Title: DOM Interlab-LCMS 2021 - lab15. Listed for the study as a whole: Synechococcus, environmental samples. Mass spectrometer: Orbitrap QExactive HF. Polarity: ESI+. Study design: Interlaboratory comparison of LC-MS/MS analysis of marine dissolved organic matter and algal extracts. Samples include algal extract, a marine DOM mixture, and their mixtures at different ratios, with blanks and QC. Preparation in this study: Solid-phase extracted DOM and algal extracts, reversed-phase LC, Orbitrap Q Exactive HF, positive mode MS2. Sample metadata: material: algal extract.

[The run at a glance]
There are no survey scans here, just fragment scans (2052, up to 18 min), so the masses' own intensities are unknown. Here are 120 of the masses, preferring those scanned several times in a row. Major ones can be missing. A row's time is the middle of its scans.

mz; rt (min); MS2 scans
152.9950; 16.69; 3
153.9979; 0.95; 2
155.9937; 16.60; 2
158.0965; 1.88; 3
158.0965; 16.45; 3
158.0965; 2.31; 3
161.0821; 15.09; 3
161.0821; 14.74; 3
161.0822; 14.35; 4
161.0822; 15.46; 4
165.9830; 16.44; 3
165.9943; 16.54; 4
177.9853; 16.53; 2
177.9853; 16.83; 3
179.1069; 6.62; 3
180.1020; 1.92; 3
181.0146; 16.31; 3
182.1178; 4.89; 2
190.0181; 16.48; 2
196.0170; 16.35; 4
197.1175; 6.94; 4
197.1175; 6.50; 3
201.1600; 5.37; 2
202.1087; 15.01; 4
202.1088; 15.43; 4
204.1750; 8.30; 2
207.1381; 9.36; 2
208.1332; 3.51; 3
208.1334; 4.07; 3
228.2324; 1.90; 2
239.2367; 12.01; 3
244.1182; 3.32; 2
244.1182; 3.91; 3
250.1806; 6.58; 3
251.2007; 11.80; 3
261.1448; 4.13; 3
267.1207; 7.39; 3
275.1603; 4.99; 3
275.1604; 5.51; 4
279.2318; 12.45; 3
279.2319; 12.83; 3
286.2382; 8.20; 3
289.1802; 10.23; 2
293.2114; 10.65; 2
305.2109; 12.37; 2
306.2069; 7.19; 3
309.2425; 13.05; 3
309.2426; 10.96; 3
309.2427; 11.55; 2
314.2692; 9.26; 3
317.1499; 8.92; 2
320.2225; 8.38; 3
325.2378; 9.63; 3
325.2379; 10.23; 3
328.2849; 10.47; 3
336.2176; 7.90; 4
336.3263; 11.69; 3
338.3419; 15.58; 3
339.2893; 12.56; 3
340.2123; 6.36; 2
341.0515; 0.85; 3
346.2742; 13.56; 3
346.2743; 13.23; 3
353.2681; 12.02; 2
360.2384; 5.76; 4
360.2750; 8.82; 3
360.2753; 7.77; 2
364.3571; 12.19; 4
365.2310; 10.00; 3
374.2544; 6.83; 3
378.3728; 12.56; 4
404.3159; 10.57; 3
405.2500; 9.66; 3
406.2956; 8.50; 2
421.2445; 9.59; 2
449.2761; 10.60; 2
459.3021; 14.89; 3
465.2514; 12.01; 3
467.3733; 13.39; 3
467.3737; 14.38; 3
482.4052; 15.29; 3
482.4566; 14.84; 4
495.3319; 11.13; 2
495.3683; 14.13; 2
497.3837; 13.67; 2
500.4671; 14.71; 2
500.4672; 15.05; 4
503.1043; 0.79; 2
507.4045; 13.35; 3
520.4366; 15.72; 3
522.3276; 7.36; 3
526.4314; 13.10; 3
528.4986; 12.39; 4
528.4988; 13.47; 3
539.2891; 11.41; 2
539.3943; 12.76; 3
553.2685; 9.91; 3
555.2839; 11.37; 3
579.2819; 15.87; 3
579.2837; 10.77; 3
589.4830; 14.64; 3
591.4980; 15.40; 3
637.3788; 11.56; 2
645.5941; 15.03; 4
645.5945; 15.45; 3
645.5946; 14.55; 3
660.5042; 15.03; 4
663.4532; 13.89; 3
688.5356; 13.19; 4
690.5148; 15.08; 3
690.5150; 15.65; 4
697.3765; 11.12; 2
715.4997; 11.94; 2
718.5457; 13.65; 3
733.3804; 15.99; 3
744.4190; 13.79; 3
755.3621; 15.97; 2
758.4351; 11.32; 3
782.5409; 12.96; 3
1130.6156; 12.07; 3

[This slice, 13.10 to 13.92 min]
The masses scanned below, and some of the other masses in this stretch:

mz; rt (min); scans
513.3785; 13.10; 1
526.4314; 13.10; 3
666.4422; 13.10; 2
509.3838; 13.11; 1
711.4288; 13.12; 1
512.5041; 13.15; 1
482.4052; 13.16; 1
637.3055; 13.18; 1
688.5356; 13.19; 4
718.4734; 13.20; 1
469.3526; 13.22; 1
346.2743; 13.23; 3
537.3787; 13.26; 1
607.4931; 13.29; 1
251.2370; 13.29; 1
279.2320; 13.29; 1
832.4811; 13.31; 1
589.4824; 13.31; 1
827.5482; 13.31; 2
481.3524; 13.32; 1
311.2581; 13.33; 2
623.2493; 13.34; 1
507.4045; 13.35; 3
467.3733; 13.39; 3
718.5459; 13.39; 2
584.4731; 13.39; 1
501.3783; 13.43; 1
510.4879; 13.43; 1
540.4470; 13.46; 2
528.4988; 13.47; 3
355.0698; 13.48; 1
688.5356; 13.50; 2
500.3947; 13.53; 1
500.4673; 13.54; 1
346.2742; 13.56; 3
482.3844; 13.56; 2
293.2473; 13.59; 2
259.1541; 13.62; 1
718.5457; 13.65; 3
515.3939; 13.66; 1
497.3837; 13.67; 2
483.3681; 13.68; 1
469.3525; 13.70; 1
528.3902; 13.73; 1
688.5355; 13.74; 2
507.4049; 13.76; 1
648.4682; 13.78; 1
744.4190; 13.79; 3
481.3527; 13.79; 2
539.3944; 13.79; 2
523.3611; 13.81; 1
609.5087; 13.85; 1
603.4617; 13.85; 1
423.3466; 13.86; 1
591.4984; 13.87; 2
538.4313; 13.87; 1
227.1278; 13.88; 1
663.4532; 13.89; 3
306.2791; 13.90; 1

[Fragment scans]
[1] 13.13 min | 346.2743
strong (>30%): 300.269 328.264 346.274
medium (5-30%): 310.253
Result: Assigned ions: 328.264 C22H34NO+, 310.253 C22H32N+, 300.269 C21H34N+. Ion formula C22H36NO2+; adduct and structure open.

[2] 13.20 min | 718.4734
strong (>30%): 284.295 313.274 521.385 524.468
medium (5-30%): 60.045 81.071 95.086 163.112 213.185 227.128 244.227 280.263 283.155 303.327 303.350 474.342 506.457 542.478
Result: Best ion formula, uncertain: C37H68NO12+.

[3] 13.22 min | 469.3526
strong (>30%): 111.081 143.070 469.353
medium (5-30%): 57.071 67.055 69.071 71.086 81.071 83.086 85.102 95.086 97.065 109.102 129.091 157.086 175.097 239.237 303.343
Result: Best ion formula, uncertain: C27H49O6+.

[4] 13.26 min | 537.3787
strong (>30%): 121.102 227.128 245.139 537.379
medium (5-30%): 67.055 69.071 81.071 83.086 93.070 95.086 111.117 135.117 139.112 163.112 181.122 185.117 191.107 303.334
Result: Best ion formula, uncertain: C31H53O7+.

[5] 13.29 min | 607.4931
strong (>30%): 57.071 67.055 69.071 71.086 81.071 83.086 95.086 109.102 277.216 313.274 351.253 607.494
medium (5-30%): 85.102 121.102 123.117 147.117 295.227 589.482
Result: Peaks explained: 313.274 C19H37O3+, 277.216 C18H29O2+, 95.086 C7H11+. Best ion formula, uncertain: C37H67O6+.

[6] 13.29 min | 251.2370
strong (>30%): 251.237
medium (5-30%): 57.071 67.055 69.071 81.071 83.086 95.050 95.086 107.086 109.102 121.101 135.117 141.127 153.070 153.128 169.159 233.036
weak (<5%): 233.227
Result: Ion C17H31O+, likely [M+H]+ of C17H30O; structure open. Likely class: Organooxygen compounds.
Structure candidates for C17H30O [M+H]+, most likely first: 0.11 CCCCCCCCC(=O)C=CC1CCCCC1 (in silico); 0.89 other

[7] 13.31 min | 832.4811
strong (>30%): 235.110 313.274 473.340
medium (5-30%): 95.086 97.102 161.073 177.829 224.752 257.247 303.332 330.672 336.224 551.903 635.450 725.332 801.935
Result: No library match. Formula: undetermined. Small ions: 97.102 C7H13+, 95.086 C7H11+.

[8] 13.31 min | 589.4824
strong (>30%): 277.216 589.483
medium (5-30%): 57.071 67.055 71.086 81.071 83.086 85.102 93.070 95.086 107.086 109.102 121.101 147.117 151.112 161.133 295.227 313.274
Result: Ion formula C37H65O5+; adduct and structure open. Another ion of the same compound would help confirm this.

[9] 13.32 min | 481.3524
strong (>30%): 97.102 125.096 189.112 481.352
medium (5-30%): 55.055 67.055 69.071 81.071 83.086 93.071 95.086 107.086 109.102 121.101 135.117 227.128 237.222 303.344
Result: Fragment formulas: 189.112 C9H17O4+, 125.096 C8H13O+, 97.102 C7H13+. Best ion formula, uncertain: C28H49O6+.

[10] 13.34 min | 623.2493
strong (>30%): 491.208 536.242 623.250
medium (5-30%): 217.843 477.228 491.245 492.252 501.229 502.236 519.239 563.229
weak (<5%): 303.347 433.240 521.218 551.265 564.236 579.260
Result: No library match. Tentative formulas, best first: C34H39O11+, score 0.88. If right, neutral C34H38O11, [M+H]+. Assuming C34H39O11+: peaks explained: 563.229 C32H35O9+, 519.239 C31H35O7+, 501.229 C31H33O6+, 491.245 C30H35O6+, 491.208 C29H31O7+, 477.228 C29H33O6+. Losses from the precursor: C2H4O2 to 563.229, C5H8O4 to 491.208.

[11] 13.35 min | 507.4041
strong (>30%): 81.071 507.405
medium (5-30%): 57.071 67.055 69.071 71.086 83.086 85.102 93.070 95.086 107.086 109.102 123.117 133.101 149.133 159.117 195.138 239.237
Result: Best ion formula, uncertain: C31H55O5+.

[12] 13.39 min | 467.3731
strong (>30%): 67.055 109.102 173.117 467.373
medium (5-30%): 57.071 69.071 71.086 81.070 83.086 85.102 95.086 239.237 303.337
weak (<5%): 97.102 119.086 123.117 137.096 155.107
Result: Fragment formulas: 173.117 C9H17O3+, 109.102 C8H13+, 67.055 C5H7+. Best ion formula, uncertain: C28H51O5+.

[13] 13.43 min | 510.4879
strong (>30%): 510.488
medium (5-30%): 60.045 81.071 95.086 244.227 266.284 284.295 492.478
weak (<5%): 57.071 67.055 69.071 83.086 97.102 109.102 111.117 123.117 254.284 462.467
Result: Ion formula C32H64NO3+; adduct and structure open. Likely class: Sphingolipids.

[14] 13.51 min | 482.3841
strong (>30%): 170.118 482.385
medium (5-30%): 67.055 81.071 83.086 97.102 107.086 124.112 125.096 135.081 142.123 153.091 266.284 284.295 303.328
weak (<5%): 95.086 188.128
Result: Assigned ions: 170.118 C9H16NO2+, 125.096 C8H13O+. Formula only (level 4): ion C28H52NO5+; adduct uncertain.

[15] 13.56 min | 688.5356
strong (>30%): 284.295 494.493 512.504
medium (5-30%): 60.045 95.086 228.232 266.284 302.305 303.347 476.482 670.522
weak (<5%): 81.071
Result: Fragments: 512.504 C32H66NO3+, 494.493 C32H64NO2+, 284.295 C18H38NO+. [M+H]+ of C38H73NO9; probably alpha-glucuronyl ceramide, CCCCCCCCCCCCCCCC(O)C(COC1OC(C(=O)O)C(O)C(O)C1O)NC(=O)CCCCCCCCCCCCC or a near isomer. Likely class: Sphingolipids.

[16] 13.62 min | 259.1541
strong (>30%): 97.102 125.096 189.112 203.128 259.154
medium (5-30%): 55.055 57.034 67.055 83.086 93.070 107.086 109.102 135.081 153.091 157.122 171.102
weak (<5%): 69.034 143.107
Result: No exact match. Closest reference: Diethyl 2-methyl-3-oxosuccinate, CCOC(=O)C(=O)C(C)C(=O)OCC ([M+H]+ 203.0914), shifted by +56.0626 (+C4H8). That gives C13H22O5 ([M+H]+). The formula is firmer than the structure.

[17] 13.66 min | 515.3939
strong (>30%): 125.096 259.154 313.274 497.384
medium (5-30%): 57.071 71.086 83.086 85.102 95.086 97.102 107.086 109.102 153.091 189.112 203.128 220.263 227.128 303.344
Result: Ion C29H55O7+, likely [M+H]+ of C29H54O7; structure open. Likely class: Glycerolipids.
Structure candidates for C29H54O7 [M+H]+, most likely first: 0.06 CCCCCCCCCCCCCCCC(=O)OCC(CO)OC(=O)CCCCCCCC(=O)OC (in silico); 0.05 CCCCCCCCCCCCCCCC(=O)OC(CO)COC(=O)CCCCCCCC(=O)OC (in silico); 0.89 other

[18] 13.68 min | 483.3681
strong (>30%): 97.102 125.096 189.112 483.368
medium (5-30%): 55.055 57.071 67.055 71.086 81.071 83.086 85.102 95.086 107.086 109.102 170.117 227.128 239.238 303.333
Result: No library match. Formula: undetermined. Small ions: 125.096 C8H13O+, 97.102 C7H13+, 95.086 C7H11+, 83.086 C6H11+, 81.071 C6H9+.

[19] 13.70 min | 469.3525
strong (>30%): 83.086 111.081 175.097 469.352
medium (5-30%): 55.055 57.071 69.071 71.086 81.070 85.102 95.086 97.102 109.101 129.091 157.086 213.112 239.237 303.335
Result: Best ion formula, uncertain: C27H49O6+.

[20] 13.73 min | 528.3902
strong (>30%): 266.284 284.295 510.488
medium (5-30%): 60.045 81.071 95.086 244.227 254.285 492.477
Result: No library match. Formula: undetermined. Small ions: 95.086 C7H11+, 81.071 C6H9+, 60.045 C2H6NO+.

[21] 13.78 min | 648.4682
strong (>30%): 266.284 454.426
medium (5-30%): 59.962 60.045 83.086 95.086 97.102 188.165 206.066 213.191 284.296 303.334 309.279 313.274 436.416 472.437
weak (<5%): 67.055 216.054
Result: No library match. Tentative formulas, best first: C34H66NO10+, score 0.72. Losses from the precursor: C6H8O6 to 472.437. Small ions: 97.102 C7H13+, 95.086 C7H11+, 83.086 C6H11+, 60.045 C2H6NO+.

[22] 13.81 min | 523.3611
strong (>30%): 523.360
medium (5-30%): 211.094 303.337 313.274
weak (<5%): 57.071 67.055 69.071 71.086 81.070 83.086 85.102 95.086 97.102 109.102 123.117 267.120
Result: Best ion formula, uncertain: C28H52NaO7+.

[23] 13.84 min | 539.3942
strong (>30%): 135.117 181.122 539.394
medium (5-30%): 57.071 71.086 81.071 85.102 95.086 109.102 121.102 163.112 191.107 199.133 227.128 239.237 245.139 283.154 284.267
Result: Ion formula C31H55O7+; adduct and structure open.

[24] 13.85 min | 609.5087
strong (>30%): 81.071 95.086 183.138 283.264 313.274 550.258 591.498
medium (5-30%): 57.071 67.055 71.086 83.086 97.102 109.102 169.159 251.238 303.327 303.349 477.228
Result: Peaks explained: 591.498 C37H67O5+, 313.274 C19H37O3+, 95.086 C7H11+. Best ion formula, uncertain: C37H69O6+.

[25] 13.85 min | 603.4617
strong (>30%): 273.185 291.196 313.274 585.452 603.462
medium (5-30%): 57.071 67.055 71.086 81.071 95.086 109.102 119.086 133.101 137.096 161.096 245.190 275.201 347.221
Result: Fragments: 585.452 C37H61O5+, 313.274 C19H37O3+, 291.196 C18H27O3+, 273.185 C18H25O2+. Best ion formula, uncertain: C37H63O6+.

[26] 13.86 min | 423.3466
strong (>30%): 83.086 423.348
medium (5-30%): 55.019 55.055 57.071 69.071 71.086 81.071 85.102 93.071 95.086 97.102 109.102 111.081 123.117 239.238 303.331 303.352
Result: Ion formula C26H47O4+; adduct and structure open.

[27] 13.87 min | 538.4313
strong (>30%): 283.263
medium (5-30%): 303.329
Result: Best ion formula, uncertain: C28H60NO8+.

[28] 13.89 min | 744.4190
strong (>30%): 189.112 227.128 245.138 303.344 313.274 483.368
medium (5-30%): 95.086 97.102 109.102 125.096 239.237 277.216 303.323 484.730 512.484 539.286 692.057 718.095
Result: Assigned product ions: 313.274 C19H37O3+, 245.138 C12H21O5+, 227.128 C12H19O4+, 189.112 C9H17O4+. Tentatively the lipid SQDG 25:1;O2 (C34H62O14S, [M+NH4]+).

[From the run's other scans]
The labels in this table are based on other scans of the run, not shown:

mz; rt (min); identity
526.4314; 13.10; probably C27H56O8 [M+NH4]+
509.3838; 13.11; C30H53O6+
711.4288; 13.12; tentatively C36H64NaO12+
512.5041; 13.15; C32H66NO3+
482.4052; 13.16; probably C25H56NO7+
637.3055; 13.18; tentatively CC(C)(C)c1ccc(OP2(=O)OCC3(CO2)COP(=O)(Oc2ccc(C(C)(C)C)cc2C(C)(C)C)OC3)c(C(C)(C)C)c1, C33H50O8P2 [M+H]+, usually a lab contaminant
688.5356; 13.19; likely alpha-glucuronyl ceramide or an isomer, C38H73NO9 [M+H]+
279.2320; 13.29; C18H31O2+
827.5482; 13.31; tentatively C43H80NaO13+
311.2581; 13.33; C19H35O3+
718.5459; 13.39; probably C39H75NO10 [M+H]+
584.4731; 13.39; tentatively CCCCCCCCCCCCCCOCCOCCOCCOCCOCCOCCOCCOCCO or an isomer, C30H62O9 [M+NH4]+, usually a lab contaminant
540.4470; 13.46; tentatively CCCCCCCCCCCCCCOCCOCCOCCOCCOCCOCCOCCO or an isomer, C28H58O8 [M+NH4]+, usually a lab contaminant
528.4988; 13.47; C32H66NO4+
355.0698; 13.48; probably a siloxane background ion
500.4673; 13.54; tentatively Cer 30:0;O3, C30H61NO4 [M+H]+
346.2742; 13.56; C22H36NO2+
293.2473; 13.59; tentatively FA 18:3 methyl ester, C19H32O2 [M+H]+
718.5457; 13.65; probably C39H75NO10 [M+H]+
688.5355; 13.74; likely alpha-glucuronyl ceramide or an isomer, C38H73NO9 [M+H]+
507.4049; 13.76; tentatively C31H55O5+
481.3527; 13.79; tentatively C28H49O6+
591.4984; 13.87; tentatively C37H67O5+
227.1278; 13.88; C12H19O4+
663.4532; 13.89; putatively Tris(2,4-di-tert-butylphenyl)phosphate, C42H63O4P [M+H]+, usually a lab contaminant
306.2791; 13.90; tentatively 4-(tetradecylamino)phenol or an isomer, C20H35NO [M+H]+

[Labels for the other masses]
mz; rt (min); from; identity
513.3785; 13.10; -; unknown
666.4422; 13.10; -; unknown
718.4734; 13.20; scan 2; tentatively C37H68NO12+
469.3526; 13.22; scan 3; tentatively C27H49O6+
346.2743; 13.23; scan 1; C22H36NO2+
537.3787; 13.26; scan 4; tentatively C31H53O7+
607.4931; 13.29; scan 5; tentatively C37H67O6+
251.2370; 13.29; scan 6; probably C17H30O [M+H]+
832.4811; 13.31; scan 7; unknown
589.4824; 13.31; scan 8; probably C37H65O5+
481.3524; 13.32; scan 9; tentatively C28H49O6+
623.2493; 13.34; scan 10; unknown
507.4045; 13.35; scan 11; tentatively C31H55O5+
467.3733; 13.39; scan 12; tentatively C28H51O5+
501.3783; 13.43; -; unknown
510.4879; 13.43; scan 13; C32H64NO3+
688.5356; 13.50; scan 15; likely alpha-glucuronyl ceramide or an isomer, C38H73NO9 [M+H]+
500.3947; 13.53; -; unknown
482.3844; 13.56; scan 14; C28H52NO5+
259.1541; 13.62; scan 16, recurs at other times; probably C13H22O5 [M+H]+ (perhaps background, or a peak's tail)
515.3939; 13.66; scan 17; probably C29H54O7 [M+H]+
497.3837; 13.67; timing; probably [M+H-H2O]+ of the molecule that gives 515.3939 (C29H54O7)
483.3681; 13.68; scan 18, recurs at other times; unknown (perhaps background, or a peak's tail)
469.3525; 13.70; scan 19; tentatively C27H49O6+
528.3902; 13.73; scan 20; unknown
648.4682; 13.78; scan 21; unknown
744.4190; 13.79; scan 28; tentatively SQDG 25:1;O2, C34H62O14S [M+NH4]+
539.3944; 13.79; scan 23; C31H55O7+
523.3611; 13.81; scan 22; tentatively C28H52NaO7+
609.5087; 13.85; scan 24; tentatively C37H69O6+
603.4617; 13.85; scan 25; tentatively C37H63O6+
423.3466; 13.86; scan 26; C26H47O4+
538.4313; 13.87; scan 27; tentatively C28H60NO8+

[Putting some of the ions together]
- At 13.66 min, 2 masses probably come from one molecule, C29H54O7: 515.3939 [M+H]+ and 497.3837 [M+H-H2O]+.